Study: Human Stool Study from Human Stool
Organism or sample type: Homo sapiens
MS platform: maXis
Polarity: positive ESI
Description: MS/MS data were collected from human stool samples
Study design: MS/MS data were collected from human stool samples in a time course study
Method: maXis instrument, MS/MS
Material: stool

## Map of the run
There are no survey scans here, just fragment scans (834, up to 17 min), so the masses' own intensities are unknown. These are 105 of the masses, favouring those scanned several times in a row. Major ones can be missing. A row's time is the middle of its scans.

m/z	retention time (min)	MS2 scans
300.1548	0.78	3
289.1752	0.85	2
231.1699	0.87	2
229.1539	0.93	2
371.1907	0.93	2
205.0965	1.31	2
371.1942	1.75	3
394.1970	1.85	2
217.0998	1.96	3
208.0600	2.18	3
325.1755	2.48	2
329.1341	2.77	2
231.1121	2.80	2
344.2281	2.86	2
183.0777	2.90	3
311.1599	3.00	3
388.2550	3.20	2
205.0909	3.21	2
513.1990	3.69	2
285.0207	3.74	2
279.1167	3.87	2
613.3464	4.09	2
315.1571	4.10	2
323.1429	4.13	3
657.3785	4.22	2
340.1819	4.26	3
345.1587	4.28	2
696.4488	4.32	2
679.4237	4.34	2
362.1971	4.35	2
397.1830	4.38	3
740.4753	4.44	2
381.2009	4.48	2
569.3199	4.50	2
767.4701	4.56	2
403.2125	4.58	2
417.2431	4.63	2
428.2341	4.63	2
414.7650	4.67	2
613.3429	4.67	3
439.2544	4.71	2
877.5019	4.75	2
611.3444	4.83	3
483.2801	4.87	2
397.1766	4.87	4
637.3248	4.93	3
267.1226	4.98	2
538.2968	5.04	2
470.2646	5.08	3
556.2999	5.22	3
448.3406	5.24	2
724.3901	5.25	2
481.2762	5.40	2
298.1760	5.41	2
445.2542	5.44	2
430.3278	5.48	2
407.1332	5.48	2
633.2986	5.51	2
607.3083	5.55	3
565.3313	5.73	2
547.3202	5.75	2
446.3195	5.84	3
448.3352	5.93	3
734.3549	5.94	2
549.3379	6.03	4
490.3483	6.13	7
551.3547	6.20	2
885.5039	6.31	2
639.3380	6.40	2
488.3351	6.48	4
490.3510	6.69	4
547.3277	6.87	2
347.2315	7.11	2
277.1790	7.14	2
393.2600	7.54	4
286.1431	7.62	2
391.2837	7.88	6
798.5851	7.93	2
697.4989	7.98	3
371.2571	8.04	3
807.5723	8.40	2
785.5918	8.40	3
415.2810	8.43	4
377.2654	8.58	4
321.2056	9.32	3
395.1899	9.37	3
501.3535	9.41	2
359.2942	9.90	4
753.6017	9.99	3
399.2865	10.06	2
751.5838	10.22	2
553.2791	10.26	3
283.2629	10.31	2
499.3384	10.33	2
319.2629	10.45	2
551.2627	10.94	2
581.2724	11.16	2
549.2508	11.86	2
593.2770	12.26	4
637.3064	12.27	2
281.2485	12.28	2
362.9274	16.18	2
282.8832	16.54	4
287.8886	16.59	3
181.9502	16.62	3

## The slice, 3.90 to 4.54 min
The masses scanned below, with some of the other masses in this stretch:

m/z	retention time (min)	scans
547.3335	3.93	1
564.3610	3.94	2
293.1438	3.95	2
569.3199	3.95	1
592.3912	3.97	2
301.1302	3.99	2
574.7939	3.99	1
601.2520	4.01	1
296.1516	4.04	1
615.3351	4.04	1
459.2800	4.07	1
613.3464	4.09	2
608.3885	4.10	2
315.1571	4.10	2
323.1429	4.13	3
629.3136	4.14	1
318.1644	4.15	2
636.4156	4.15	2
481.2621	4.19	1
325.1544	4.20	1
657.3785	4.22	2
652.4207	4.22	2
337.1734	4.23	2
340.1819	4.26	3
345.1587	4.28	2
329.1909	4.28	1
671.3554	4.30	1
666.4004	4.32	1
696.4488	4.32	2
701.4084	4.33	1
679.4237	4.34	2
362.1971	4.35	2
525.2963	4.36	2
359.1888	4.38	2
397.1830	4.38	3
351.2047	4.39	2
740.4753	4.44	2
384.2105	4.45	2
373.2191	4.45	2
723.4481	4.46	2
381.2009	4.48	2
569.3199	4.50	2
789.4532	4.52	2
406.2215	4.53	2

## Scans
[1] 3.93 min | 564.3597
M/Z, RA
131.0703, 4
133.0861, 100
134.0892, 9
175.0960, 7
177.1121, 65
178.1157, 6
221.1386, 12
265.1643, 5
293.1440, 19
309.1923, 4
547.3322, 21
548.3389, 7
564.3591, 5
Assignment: [M+NH4]+ of C24H50O13, probably dodecaethylene glycol, OCCOCCOCCOCCOCCOCCOCCOCCOCCOCCOCCOCCO. (p = 0.88). Likely class: Organooxygen compounds.
Assigned peaks: 564.3591 = C24H54NO13+ precursor; 547.3322 = C24H51O13+; 265.1643 = C12H25O6+ (piece *CCOCCOCCOCCOCCOCCO); 221.1386 = C10H21O5+ (piece *CCOCCOCCOCCOCCO); 177.1121 = C8H17O4+ (piece *CCOCCOCCOCCO); 175.0960 = C8H15O4+; 133.0861 = C6H13O3+ (piece *CCOCCOCCO); 131.0703 = C6H11O3+
Structure candidates for C24H50O13 [M+NH4]+, most likely first: 88% dodecaethylene glycol, OCCOCCOCCOCCOCCOCCOCCOCCOCCOCCOCCOCCO; 12% not listed

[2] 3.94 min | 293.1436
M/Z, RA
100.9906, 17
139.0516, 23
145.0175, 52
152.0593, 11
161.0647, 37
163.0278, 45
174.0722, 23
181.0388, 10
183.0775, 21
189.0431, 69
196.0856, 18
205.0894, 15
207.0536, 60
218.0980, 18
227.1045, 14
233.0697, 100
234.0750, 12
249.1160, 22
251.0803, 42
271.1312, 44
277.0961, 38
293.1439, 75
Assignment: Reads as calcium adduct ion (CaC15H25O3+). (p = 0.55)

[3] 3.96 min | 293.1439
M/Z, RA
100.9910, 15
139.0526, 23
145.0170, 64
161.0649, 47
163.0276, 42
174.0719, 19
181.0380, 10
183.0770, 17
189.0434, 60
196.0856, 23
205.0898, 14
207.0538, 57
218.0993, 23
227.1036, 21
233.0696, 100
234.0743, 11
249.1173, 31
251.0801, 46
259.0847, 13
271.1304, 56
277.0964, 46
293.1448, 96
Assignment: Reads as calcium adduct ion (CaC15H25O3+). (p = 0.55)

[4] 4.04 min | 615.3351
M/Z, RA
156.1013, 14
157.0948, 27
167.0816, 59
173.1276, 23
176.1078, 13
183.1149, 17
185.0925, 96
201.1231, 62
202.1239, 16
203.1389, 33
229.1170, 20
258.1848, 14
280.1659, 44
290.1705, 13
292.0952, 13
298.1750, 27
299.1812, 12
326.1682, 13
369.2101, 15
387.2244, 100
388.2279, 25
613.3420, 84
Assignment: C27H47N6O10+; most likely C27H46N6O10 as [M+H]+. No structure assigned. (p = 0.95). Likely class: Polypeptides.
Assigned peaks: 298.1750 = C14H24N3O4+; 292.0952 = C18H14NO3+; 290.1705 = C12H24N3O5+; 258.1848 = C17H24NO+; 229.1170 = C10H17N2O4+; 203.1389 = C9H19N2O3+; 201.1231 = C9H17N2O3+; 185.0925 = C8H13N2O3+; 173.1276 = C8H17N2O2+; 167.0816 = C8H11N2O2+; 156.1013 = C8H14NO2+

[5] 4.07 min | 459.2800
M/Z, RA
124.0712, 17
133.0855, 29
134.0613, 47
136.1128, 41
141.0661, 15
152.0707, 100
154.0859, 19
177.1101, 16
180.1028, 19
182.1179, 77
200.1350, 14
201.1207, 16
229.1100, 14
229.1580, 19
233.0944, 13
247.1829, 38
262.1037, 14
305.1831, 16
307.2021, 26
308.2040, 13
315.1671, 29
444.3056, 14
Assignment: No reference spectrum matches. Formula: undetermined. Fragments with one fitting formula: 154.0859 C8H12NO2+, 152.0707 C8H10NO2+.

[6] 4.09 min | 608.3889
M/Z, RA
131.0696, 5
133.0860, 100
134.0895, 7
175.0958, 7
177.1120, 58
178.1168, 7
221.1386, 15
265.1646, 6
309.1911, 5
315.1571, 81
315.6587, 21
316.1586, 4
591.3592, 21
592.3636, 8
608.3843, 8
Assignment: [M+NH4]+ of C26H54O14, probably HO-PEG13-OH, OCCOCCOCCOCCOCCOCCOCCOCCOCCOCCOCCOCCOCCO. (p = 0.73). Likely class: Organooxygen compounds.
Assigned peaks: 608.3843 = C26H58NO14+ precursor; 591.3592 = C26H55O14+; 315.1571 = C19H23O4+; 309.1911 = C14H29O7+ (piece *CCOCCOCCOCCOCCOCCOCCO); 265.1646 = C12H25O6+ (piece *CCOCCOCCOCCOCCOCCO); 221.1386 = C10H21O5+ (piece *CCOCCOCCOCCOCCO); 177.1120 = C8H17O4+ (piece *CCOCCOCCOCCO); 175.0958 = C8H15O4+; 133.0860 = C6H13O3+ (piece *CCOCCOCCO); 131.0696 = C6H11O3+
Structure candidates for C26H54O14 [M+NH4]+, most likely first: 73% HO-PEG13-OH, OCCOCCOCCOCCOCCOCCOCCOCCOCCOCCOCCOCCOCCO; 27% not listed

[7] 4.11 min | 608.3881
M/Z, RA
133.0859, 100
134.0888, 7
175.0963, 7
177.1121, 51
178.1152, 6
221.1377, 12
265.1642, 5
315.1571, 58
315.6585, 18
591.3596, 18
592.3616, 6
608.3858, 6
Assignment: [M+NH4]+ of C26H54O14, probably HO-PEG13-OH, OCCOCCOCCOCCOCCOCCOCCOCCOCCOCCOCCOCCOCCO. (p = 0.74). Likely class: Organooxygen compounds.
Assigned peaks: 608.3858 = C26H58NO14+ precursor; 591.3596 = C26H55O14+; 315.1571 = C19H23O4+; 265.1642 = C12H25O6+ (piece *CCOCCOCCOCCOCCOCCO); 221.1377 = C10H21O5+ (piece *CCOCCOCCOCCOCCO); 177.1121 = C8H17O4+ (piece *CCOCCOCCOCCO); 175.0963 = C8H15O4+; 133.0859 = C6H13O3+ (piece *CCOCCOCCO)
Structure candidates for C26H54O14 [M+NH4]+, most likely first: 74% HO-PEG13-OH, OCCOCCOCCOCCOCCOCCOCCOCCOCCOCCOCCOCCOCCO; 26% not listed

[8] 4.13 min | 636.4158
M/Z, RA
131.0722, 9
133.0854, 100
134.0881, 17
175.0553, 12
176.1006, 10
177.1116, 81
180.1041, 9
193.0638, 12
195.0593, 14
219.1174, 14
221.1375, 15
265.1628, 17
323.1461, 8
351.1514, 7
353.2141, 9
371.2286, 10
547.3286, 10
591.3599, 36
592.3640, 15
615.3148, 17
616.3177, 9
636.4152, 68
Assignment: Best ion formula, uncertain: C28H62NO14+. This spectrum alone may not be enough to confirm it. (p = 0.64).
Assigned peaks: 636.4152 = C28H62NO14+ precursor; 591.3599 = C26H55O14+; 547.3286 = C24H51O13+; 371.2286 = C16H35O9+; 323.1461 = C17H23O6+; 265.1628 = C12H25O6+; 221.1375 = C10H21O5+; 219.1174 = C17H15+; 193.0638 = C14H9O+; 177.1116 = C8H17O4+; 133.0854 = C6H13O3+
Structure candidates for C28H58O14 [M+NH4]+, most likely first: 26% COCCOCCOCCOCCOCCOCCOCCOCCOCCOCCOCCOCCOCCOC; 74% not listed

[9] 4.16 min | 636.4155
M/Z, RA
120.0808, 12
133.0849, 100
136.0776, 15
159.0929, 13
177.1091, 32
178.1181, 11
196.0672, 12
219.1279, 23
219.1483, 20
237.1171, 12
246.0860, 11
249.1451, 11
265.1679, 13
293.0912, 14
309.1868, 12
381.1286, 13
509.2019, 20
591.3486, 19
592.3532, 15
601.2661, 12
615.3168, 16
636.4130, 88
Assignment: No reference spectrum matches. Formula: undetermined. Fragments with one fitting formula: 120.0808 C8H10N+.

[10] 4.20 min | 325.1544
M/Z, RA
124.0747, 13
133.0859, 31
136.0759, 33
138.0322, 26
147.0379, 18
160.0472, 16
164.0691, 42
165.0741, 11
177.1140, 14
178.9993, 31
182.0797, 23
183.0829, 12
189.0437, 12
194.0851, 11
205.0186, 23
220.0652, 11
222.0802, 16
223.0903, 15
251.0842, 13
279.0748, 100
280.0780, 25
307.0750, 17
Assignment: Best ion formula, uncertain: C19H21N2O3+. Some main peaks are unassigned, so the spectrum may be mixed.

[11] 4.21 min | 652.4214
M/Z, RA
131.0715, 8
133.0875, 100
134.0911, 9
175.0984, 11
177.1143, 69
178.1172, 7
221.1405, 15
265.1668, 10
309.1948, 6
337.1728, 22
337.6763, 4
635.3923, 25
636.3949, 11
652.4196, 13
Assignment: Best ion formula, uncertain: C32H62NO12+. This spectrum alone may not be enough to confirm it. (p = 0.70).
Assigned peaks: 652.4196 = C32H62NO12+ precursor; 221.1405 = C13H19NO2+•; 177.1143 = C11H15NO+•; 175.0984 = C11H13NO+•

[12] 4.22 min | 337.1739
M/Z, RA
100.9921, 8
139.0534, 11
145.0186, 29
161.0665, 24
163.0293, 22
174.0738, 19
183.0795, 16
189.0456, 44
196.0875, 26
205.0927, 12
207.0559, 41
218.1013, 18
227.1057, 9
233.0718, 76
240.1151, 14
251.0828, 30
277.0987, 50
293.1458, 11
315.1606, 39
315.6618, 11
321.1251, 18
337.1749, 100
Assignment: Reads as calcium adduct ion (CaC17H29O4+). (p = 0.61)

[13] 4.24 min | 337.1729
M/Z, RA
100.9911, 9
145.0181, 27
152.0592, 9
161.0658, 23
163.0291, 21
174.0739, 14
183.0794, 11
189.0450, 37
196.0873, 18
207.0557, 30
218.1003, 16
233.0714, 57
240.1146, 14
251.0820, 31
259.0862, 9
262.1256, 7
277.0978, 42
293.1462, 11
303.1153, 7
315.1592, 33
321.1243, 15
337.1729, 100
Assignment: Reads as calcium adduct ion (CaC17H29O4+). (p = 0.61)

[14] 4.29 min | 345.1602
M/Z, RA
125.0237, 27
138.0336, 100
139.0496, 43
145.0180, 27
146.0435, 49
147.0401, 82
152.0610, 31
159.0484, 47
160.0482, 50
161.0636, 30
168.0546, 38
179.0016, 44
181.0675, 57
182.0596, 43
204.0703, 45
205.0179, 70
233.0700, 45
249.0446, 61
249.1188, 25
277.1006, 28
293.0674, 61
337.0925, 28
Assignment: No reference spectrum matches. Formula: undetermined. Fragments with one fitting formula: 139.0496 C6H7N2O2+, 125.0237 C6H5O3+.

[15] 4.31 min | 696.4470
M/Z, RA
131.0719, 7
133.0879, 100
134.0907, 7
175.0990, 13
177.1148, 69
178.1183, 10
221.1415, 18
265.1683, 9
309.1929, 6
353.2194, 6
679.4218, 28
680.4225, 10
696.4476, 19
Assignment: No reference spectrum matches. Formula: undetermined. Losses from the precursor: NH3 to 679.4218.

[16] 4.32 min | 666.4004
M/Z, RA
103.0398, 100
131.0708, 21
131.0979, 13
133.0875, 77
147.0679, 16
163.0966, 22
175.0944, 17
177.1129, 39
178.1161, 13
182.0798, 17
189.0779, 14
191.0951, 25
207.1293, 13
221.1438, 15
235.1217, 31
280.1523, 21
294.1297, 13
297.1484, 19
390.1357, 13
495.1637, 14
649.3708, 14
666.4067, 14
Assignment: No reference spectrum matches. Formula: undetermined. Losses from the precursor: NH3 to 649.3708. Fragments with one fitting formula: 131.0708 C6H11O3+.

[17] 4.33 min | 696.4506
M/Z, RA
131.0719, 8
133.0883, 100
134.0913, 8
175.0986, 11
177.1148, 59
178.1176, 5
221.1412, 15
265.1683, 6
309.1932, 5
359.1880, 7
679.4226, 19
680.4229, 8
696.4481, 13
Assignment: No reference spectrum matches. Candidate ion formulas, none certain: C47H58N3O2+ 0.13. Losses from the precursor: NH3 to 679.4226.

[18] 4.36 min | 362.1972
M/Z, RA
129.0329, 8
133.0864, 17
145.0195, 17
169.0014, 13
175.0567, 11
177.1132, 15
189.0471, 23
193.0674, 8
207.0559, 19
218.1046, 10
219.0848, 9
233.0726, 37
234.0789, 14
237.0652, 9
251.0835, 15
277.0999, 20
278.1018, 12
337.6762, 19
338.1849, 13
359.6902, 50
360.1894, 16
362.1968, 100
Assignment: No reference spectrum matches. Formula: undetermined. Fragments with one fitting formula: 133.0864 C6H13O3+.

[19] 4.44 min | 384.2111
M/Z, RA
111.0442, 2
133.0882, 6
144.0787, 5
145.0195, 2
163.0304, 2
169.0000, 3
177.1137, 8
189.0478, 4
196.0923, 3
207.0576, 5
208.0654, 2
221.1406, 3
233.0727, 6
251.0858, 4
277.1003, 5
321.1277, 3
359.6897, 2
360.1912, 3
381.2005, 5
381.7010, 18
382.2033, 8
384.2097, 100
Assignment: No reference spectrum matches. Formula: undetermined. Fragments with one fitting formula: 111.0442 C6H7O2+.

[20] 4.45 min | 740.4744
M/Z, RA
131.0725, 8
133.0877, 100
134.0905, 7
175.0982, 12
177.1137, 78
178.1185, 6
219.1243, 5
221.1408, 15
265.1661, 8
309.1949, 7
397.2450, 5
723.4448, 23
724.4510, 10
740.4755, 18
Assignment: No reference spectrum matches. Candidate ion formulas, none certain: C40H70NO9S+ 0.12. Losses from the precursor: NH3 to 723.4448.

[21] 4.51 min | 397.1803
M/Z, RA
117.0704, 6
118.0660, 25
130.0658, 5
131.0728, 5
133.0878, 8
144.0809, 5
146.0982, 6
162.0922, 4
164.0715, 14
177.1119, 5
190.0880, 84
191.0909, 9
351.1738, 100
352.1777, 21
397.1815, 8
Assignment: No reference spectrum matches. Formula: undetermined. Losses from the precursor: CH2O2 to 351.1738. Fragments with one fitting formula: 117.0704 C9H9+.

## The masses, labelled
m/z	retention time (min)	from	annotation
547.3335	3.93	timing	probably [M+H]+ of the molecule that gives 564.3610 (likely dodecaethylene glycol), usually a lab contaminant
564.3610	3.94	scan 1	likely dodecaethylene glycol, C24H50O13 [M+NH4]+, usually a lab contaminant
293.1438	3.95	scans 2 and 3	probably a calcium adduct ion
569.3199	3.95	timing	probably [M+Na]+ of the molecule that gives 564.3610 (likely dodecaethylene glycol), usually a lab contaminant
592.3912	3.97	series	probably an ethoxylated polymer, in a series 44.026 Da apart in neutral mass
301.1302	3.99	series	probably an ethoxylated polymer, in a series 44.026 Da apart in neutral mass
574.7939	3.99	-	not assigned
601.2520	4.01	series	probably an ethoxylated polymer, in a series 44.026 Da apart in neutral mass
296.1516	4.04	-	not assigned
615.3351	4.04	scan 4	probably C27H46N6O10 [M+H]+
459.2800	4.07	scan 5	not assigned
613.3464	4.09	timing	probably [M+Na]+ of the molecule that gives 608.3885 (likely HO-PEG13-OH), usually a lab contaminant
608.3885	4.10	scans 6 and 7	likely HO-PEG13-OH, C26H54O14 [M+NH4]+, usually a lab contaminant
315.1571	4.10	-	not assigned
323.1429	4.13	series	probably an ethoxylated polymer, in a series 44.026 Da apart in neutral mass
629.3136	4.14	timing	probably [M+K]+ of the molecule that gives 608.3885 (likely HO-PEG13-OH), usually a lab contaminant
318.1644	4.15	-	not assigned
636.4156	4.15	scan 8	tentatively C28H62NO14+, in a PEG-type series, so probably a contaminant
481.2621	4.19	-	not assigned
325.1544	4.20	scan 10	tentatively C19H21N2O3+ (the spectrum may be mixed)
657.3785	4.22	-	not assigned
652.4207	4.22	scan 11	tentatively C32H62NO12+, in a PEG-type series, so probably a contaminant
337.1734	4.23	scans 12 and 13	probably a calcium adduct ion, in a PEG-type series, so probably a contaminant
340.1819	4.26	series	probably an ethoxylated polymer, in a series 44.026 Da apart in neutral mass
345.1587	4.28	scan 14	not assigned
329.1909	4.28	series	probably an ethoxylated polymer, in a series 44.026 Da apart in neutral mass
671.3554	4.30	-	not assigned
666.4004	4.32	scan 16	not assigned
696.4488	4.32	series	probably an ethoxylated polymer, in a series 44.026 Da apart in neutral mass
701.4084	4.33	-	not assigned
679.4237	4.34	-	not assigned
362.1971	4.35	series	probably an ethoxylated polymer, in a series 44.026 Da apart in neutral mass
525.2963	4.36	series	probably an ethoxylated polymer, in a series 44.026 Da apart in neutral mass
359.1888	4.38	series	probably an ethoxylated polymer, in a series 44.026 Da apart in neutral mass
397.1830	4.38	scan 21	not assigned
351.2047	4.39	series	probably an ethoxylated polymer, in a series 44.026 Da apart in neutral mass
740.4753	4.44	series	probably an ethoxylated polymer, in a series 44.026 Da apart in neutral mass
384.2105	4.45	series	probably an ethoxylated polymer, in a series 44.026 Da apart in neutral mass
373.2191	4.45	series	probably an ethoxylated polymer, in a series 44.026 Da apart in neutral mass
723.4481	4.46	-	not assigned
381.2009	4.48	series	probably an ethoxylated polymer, in a series 44.026 Da apart in neutral mass
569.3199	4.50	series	probably an ethoxylated polymer, in a series 44.026 Da apart in neutral mass
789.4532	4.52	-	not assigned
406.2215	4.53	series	probably an ethoxylated polymer, in a series 44.026 Da apart in neutral mass

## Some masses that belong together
- At 3.94 min, 3 masses probably come from one molecule, likely dodecaethylene glycol (C24H50O13), usually a lab contaminant: 564.3610 [M+NH4]+, 547.3335 [M+H]+ and 569.3199 [M+Na]+.
- At 4.10 min, 3 masses probably come from one molecule, likely HO-PEG13-OH (C26H54O14), usually a lab contaminant: 608.3885 [M+NH4]+, 613.3464 [M+Na]+ and 629.3136 [M+K]+.